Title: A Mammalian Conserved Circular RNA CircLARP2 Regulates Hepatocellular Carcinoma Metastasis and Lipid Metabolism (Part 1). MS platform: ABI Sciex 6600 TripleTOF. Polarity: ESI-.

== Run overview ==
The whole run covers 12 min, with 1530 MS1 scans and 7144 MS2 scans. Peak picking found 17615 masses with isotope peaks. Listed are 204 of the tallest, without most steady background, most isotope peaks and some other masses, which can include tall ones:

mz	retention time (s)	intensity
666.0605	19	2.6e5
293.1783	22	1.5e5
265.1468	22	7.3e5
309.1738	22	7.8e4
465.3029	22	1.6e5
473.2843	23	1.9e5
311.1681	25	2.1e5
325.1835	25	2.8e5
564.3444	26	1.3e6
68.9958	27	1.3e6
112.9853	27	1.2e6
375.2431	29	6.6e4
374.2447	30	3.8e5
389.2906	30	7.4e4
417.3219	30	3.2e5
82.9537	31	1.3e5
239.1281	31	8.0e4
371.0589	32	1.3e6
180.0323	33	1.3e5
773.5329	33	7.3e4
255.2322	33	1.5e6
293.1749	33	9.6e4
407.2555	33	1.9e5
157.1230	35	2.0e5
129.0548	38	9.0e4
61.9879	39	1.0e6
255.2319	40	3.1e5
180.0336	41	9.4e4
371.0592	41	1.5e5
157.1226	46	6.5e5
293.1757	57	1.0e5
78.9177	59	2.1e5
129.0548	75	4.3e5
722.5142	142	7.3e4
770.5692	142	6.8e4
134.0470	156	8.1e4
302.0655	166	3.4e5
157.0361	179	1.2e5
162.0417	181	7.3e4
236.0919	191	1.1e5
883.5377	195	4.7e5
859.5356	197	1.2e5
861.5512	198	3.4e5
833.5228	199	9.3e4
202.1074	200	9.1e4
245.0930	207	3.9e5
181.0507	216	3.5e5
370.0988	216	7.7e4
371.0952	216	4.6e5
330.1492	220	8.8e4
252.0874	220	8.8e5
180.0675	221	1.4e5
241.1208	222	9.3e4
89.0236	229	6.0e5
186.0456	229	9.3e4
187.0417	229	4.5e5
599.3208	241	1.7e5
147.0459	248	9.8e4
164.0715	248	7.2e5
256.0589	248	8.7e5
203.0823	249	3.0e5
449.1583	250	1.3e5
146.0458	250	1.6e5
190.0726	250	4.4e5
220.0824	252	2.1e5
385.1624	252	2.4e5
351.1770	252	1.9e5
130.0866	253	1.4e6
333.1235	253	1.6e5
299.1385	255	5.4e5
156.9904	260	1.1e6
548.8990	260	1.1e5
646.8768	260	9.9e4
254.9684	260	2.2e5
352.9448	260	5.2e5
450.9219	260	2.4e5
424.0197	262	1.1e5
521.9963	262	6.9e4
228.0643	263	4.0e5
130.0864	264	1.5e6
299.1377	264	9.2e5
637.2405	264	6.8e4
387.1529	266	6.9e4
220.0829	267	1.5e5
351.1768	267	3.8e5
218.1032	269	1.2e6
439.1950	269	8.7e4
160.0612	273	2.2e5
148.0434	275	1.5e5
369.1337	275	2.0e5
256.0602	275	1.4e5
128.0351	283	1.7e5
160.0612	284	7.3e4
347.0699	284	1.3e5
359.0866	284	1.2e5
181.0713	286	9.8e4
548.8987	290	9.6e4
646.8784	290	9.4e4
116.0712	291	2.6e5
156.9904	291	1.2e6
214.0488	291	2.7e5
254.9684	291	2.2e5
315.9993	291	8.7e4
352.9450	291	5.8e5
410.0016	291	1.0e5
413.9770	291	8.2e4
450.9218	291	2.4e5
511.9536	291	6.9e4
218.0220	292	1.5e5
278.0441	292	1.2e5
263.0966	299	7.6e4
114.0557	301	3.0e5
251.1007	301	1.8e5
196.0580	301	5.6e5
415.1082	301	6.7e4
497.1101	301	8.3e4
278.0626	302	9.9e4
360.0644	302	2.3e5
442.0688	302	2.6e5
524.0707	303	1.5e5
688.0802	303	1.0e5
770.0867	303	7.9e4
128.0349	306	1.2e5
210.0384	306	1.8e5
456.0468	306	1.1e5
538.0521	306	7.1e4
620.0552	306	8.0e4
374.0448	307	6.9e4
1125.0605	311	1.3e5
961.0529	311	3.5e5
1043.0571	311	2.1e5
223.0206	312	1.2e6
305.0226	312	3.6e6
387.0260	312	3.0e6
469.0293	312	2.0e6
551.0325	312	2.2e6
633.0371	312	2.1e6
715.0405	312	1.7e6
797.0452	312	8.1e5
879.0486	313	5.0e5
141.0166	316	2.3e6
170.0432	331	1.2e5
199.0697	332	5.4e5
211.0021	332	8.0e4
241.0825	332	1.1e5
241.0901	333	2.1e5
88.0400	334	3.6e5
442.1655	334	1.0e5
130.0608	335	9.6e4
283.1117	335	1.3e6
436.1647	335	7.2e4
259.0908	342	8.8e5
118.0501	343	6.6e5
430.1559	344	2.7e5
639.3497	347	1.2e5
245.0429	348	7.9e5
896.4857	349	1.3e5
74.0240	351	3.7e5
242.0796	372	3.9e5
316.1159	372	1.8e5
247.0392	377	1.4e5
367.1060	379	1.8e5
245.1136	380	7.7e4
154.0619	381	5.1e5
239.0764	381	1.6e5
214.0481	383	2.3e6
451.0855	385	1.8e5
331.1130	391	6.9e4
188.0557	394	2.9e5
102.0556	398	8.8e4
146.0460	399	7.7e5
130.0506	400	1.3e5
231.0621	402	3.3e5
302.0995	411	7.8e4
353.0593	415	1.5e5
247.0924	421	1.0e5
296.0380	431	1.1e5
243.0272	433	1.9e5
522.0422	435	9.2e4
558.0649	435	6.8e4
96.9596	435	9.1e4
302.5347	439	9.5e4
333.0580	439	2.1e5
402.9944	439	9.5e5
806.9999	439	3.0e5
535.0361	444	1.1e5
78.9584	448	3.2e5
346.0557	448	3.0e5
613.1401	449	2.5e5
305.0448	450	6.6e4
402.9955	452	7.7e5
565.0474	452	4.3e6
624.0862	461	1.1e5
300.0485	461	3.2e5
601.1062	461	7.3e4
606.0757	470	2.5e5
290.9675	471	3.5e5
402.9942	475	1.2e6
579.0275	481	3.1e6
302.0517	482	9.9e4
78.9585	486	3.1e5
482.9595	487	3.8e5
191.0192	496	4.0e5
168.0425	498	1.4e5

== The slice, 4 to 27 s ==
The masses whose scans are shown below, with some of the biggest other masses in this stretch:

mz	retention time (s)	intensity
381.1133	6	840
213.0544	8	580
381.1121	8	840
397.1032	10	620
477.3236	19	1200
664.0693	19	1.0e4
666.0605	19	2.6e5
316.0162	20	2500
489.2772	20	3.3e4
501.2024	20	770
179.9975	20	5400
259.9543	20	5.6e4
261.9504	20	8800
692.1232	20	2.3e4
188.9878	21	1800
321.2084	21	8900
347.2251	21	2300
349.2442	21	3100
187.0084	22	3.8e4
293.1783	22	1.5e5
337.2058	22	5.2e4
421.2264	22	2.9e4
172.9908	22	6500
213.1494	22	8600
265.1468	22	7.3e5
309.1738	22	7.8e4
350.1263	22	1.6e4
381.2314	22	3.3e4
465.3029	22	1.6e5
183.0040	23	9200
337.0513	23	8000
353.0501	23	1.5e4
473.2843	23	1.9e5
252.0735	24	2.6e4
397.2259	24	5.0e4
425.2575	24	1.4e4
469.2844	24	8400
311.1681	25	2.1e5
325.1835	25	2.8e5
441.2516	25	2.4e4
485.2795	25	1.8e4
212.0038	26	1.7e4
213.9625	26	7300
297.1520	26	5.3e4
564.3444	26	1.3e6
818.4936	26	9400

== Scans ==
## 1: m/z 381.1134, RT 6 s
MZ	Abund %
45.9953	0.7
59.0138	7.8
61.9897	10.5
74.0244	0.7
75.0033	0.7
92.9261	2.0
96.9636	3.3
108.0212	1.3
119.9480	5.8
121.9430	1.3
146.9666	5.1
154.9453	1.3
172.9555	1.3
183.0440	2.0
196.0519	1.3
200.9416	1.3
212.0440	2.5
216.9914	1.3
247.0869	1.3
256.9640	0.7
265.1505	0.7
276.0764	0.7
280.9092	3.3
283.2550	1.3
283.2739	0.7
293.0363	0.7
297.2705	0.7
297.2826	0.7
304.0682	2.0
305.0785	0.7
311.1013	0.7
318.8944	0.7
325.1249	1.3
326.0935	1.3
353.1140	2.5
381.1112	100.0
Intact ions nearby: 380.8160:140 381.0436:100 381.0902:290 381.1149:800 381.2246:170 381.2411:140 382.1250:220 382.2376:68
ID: Fragments with one fitting formula: 74.0244 C2H4NO2-, 59.0138 C2H3O2-. The spectrum may be mixed.

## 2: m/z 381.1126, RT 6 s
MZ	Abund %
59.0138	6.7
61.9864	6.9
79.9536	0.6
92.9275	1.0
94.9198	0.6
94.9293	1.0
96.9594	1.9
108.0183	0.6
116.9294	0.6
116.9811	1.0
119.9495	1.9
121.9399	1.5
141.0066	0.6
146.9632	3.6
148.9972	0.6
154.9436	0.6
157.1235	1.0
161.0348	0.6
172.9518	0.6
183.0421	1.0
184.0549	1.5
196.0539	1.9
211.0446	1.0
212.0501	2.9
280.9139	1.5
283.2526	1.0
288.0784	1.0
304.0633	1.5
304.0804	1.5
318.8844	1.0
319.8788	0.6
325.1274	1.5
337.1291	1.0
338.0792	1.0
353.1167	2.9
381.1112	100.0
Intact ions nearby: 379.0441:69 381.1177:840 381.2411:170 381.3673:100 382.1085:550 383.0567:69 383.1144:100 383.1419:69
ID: Ion formula probably C17H21N2O6S-. Confidence 0.57.
Assigned peaks: m/z 59.0138 C2H3O2- | m/z 96.9594 HO4S- | m/z 146.9632 C3HNO4S-• | m/z 157.1235 C9H17O2- | m/z 161.0348 C8H5N2O2- | m/z 183.0421 C7H7N2O4- | m/z 184.0549 C9H12O2S-• | m/z 196.0539 C13H8O2-• | m/z 211.0446 C10H11O3S- | m/z 288.0784 C11H16N2O5S-• | m/z 304.0633 C15H14NO4S- loss of C2H7NO2 | m/z 304.0804 C15H14NO6- loss of C2H7NS | m/z 353.1167 C16H21N2O5S- loss of CO | m/z 381.1112 precursor

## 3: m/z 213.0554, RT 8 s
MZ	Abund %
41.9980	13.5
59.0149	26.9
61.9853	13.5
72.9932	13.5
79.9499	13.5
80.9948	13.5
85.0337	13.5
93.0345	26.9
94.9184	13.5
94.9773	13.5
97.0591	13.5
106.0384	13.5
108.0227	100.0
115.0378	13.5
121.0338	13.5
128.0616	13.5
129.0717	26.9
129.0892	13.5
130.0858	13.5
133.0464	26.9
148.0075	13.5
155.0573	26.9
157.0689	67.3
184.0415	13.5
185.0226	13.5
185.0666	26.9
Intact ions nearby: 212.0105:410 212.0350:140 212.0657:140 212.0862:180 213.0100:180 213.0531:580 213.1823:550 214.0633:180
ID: Ion formula probably C13H9O3-. Some main peaks are unassigned, so the spectrum may be mixed. The spectrum may be mixed.

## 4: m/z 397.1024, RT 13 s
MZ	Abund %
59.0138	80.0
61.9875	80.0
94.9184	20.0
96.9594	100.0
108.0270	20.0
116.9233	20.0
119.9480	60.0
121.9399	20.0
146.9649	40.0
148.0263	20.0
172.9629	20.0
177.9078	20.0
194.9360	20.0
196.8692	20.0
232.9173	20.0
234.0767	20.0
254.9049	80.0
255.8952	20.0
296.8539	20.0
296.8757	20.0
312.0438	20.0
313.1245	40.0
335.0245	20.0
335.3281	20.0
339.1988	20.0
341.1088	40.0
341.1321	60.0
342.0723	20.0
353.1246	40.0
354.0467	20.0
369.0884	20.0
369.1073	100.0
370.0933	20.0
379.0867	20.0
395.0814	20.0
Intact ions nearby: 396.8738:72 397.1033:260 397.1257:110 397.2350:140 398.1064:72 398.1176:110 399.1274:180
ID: Ion formula probably C18H16F3N2O5-. Another ion of the same compound would help confirm this. The spectrum may be mixed.

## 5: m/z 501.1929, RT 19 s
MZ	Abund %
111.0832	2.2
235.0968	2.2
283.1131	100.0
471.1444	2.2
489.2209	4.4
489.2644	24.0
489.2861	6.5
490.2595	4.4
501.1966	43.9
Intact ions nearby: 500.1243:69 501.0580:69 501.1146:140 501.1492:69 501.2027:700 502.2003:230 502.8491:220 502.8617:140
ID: Formula candidates: C30H29O7- 0.28.

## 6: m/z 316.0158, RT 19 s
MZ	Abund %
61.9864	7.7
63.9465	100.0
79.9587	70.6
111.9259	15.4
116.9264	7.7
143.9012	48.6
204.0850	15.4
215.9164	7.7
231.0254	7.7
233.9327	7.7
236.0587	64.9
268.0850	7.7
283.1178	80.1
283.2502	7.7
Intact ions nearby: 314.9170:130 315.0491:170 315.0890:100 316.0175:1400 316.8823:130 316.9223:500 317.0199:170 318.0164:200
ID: Reads as inorganic or metal-containing ion. Confidence 0.80.

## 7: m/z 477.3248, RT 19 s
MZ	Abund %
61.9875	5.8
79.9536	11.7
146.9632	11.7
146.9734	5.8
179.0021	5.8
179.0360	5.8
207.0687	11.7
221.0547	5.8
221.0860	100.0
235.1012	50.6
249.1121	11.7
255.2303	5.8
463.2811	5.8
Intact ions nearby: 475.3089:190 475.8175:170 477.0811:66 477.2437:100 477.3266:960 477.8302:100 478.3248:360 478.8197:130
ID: Ion formula probably C28H45O6-. This scan alone may not settle the call. Some main peaks are unassigned, so the spectrum may be mixed.

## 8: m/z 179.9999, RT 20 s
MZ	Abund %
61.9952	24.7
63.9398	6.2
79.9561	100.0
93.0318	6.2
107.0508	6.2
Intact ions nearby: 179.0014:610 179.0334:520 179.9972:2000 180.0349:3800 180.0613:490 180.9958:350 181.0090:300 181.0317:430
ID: Reads as inorganic or metal-containing ion. Confidence 0.80. The spectrum may be mixed.

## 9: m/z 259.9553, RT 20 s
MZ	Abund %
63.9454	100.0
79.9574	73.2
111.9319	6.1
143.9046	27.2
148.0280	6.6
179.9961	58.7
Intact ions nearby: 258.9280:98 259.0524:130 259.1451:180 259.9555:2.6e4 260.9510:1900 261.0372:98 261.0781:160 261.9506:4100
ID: Reads as inorganic or metal-containing ion. Confidence 0.80.

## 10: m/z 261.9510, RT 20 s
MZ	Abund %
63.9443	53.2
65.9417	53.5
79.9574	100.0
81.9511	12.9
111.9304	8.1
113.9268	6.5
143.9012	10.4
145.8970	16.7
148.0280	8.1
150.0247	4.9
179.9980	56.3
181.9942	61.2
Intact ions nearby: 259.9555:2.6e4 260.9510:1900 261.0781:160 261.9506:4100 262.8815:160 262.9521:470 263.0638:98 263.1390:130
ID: Reads as inorganic or metal-containing ion. Confidence 0.80.

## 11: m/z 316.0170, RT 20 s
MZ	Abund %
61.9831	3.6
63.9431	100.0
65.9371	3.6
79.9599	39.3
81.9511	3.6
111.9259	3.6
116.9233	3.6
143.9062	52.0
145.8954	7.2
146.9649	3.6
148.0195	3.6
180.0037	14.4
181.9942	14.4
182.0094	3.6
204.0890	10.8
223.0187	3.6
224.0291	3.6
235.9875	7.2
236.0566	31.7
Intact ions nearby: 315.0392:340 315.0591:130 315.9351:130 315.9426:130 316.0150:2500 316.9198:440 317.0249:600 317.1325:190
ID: Reads as inorganic or metal-containing ion. Confidence 0.65.

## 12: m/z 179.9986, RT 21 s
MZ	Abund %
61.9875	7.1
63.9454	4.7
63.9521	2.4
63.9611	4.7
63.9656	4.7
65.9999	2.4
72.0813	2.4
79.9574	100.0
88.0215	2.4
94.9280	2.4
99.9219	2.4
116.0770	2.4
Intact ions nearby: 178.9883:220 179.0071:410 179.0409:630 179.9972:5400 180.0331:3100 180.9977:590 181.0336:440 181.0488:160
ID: Reads as inorganic or metal-containing ion. Confidence 0.80.

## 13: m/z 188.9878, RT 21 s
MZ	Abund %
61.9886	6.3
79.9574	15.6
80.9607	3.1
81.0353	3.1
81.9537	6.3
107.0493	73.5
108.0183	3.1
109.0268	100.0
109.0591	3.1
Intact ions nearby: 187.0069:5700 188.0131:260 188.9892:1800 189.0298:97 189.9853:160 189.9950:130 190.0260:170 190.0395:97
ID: The ion is C6H5O5S-. This scan alone may not settle the call. Some main peaks are unassigned, so the spectrum may be mixed.

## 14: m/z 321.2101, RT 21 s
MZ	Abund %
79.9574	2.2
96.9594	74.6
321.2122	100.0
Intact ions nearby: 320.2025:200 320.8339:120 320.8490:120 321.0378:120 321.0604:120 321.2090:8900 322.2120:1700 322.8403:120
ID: C16H33O4S-; most likely C16H34O4S as [M-H]-. No structure assigned. Confidence 0.77. Class: Organic sulfuric acids and derivatives.
Structure candidates for C16H34O4S [M-H]-, most likely first: Hexadecyl sulfate, CCCCCCCCCCCCCCCCOS(=O)(=O)O: 7% | 2-hexyldecyl hydrogen sulfate, CCCCCCCCC(CCCCCC)COS(=O)(=O)O: 4% | something else: 89%
Assigned peaks: m/z 96.9594 HO4S- | m/z 321.2122 precursor

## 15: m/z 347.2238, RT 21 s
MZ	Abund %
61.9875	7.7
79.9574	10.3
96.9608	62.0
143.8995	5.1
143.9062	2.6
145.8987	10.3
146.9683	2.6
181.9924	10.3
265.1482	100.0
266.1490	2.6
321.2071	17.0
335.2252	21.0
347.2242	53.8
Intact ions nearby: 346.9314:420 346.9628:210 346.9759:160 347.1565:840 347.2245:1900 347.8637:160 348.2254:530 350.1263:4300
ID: Ion formula probably C21H31O4-. Another ion of the same compound would help confirm this. Some main peaks are unassigned, so the spectrum may be mixed. The spectrum may be mixed.

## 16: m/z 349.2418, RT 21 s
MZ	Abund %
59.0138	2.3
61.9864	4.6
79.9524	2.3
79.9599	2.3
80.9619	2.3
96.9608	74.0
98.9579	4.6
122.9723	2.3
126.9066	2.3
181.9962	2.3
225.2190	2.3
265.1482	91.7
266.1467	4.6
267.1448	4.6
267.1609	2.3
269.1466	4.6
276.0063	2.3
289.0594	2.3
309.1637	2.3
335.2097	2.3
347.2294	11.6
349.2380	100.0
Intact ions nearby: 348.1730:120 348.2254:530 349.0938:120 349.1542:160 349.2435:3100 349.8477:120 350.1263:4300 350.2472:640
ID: Formula candidates: C18H37O4S- 0.47.

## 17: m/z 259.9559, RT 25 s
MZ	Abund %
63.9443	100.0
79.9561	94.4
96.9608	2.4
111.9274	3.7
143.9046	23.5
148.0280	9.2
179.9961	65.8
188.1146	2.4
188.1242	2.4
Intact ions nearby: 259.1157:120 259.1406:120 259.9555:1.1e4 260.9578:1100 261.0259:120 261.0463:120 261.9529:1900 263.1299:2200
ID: Reads as inorganic or metal-containing ion. Confidence 0.80.

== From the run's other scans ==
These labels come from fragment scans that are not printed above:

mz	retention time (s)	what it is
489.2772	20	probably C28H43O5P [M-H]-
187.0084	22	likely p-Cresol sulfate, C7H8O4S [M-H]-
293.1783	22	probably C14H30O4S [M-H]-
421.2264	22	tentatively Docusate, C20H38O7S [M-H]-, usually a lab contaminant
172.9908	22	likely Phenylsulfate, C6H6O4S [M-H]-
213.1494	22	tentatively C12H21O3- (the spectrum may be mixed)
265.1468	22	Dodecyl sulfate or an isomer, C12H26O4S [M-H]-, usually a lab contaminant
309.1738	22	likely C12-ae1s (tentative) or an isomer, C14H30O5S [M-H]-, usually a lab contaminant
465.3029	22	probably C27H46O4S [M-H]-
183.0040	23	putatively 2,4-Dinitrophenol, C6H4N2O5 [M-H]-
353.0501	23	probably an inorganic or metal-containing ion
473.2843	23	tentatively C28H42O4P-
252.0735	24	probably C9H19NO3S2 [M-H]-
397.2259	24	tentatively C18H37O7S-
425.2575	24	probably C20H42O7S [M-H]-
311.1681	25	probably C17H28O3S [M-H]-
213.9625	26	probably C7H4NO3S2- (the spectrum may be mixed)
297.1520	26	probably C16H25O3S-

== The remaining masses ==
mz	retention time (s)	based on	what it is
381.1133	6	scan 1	unknown
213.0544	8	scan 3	tentatively C13H9O3- (the spectrum may be mixed)
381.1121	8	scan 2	tentatively C17H21N2O6S-
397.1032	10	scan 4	tentatively C18H16F3N2O5- (the spectrum may be mixed)
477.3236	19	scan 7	tentatively C28H45O6- (the spectrum may be mixed)
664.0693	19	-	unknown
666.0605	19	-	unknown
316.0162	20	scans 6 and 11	probably an inorganic or metal-containing ion
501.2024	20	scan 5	unknown
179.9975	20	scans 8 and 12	probably an inorganic or metal-containing ion
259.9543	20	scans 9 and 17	probably an inorganic or metal-containing ion
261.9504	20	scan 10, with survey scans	probably an isotope peak of 259.9543
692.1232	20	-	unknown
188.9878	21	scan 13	probably C6H5O5S- (the spectrum may be mixed)
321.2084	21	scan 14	probably C16H34O4S [M-H]-
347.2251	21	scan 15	tentatively C21H31O4- (the spectrum may be mixed)
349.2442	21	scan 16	unknown
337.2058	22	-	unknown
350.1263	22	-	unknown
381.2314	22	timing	probably [M+CH3COO]- of the molecule that gives 321.2084 (C16H34O4S)
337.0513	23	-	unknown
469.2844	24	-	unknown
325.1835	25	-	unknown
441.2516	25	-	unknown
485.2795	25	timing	probably [M+CH3COO]- of the molecule that gives 425.2575 (C20H42O7S)
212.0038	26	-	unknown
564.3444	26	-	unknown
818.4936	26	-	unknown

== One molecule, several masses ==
- At 21 s, 2 masses probably come from one molecule, C16H34O4S: 321.2084 [M-H]- and 381.2314 [M+CH3COO]-.
- At 24 s, 2 masses probably come from one molecule, C20H42O7S: 425.2575 [M-H]- and 485.2795 [M+CH3COO]-.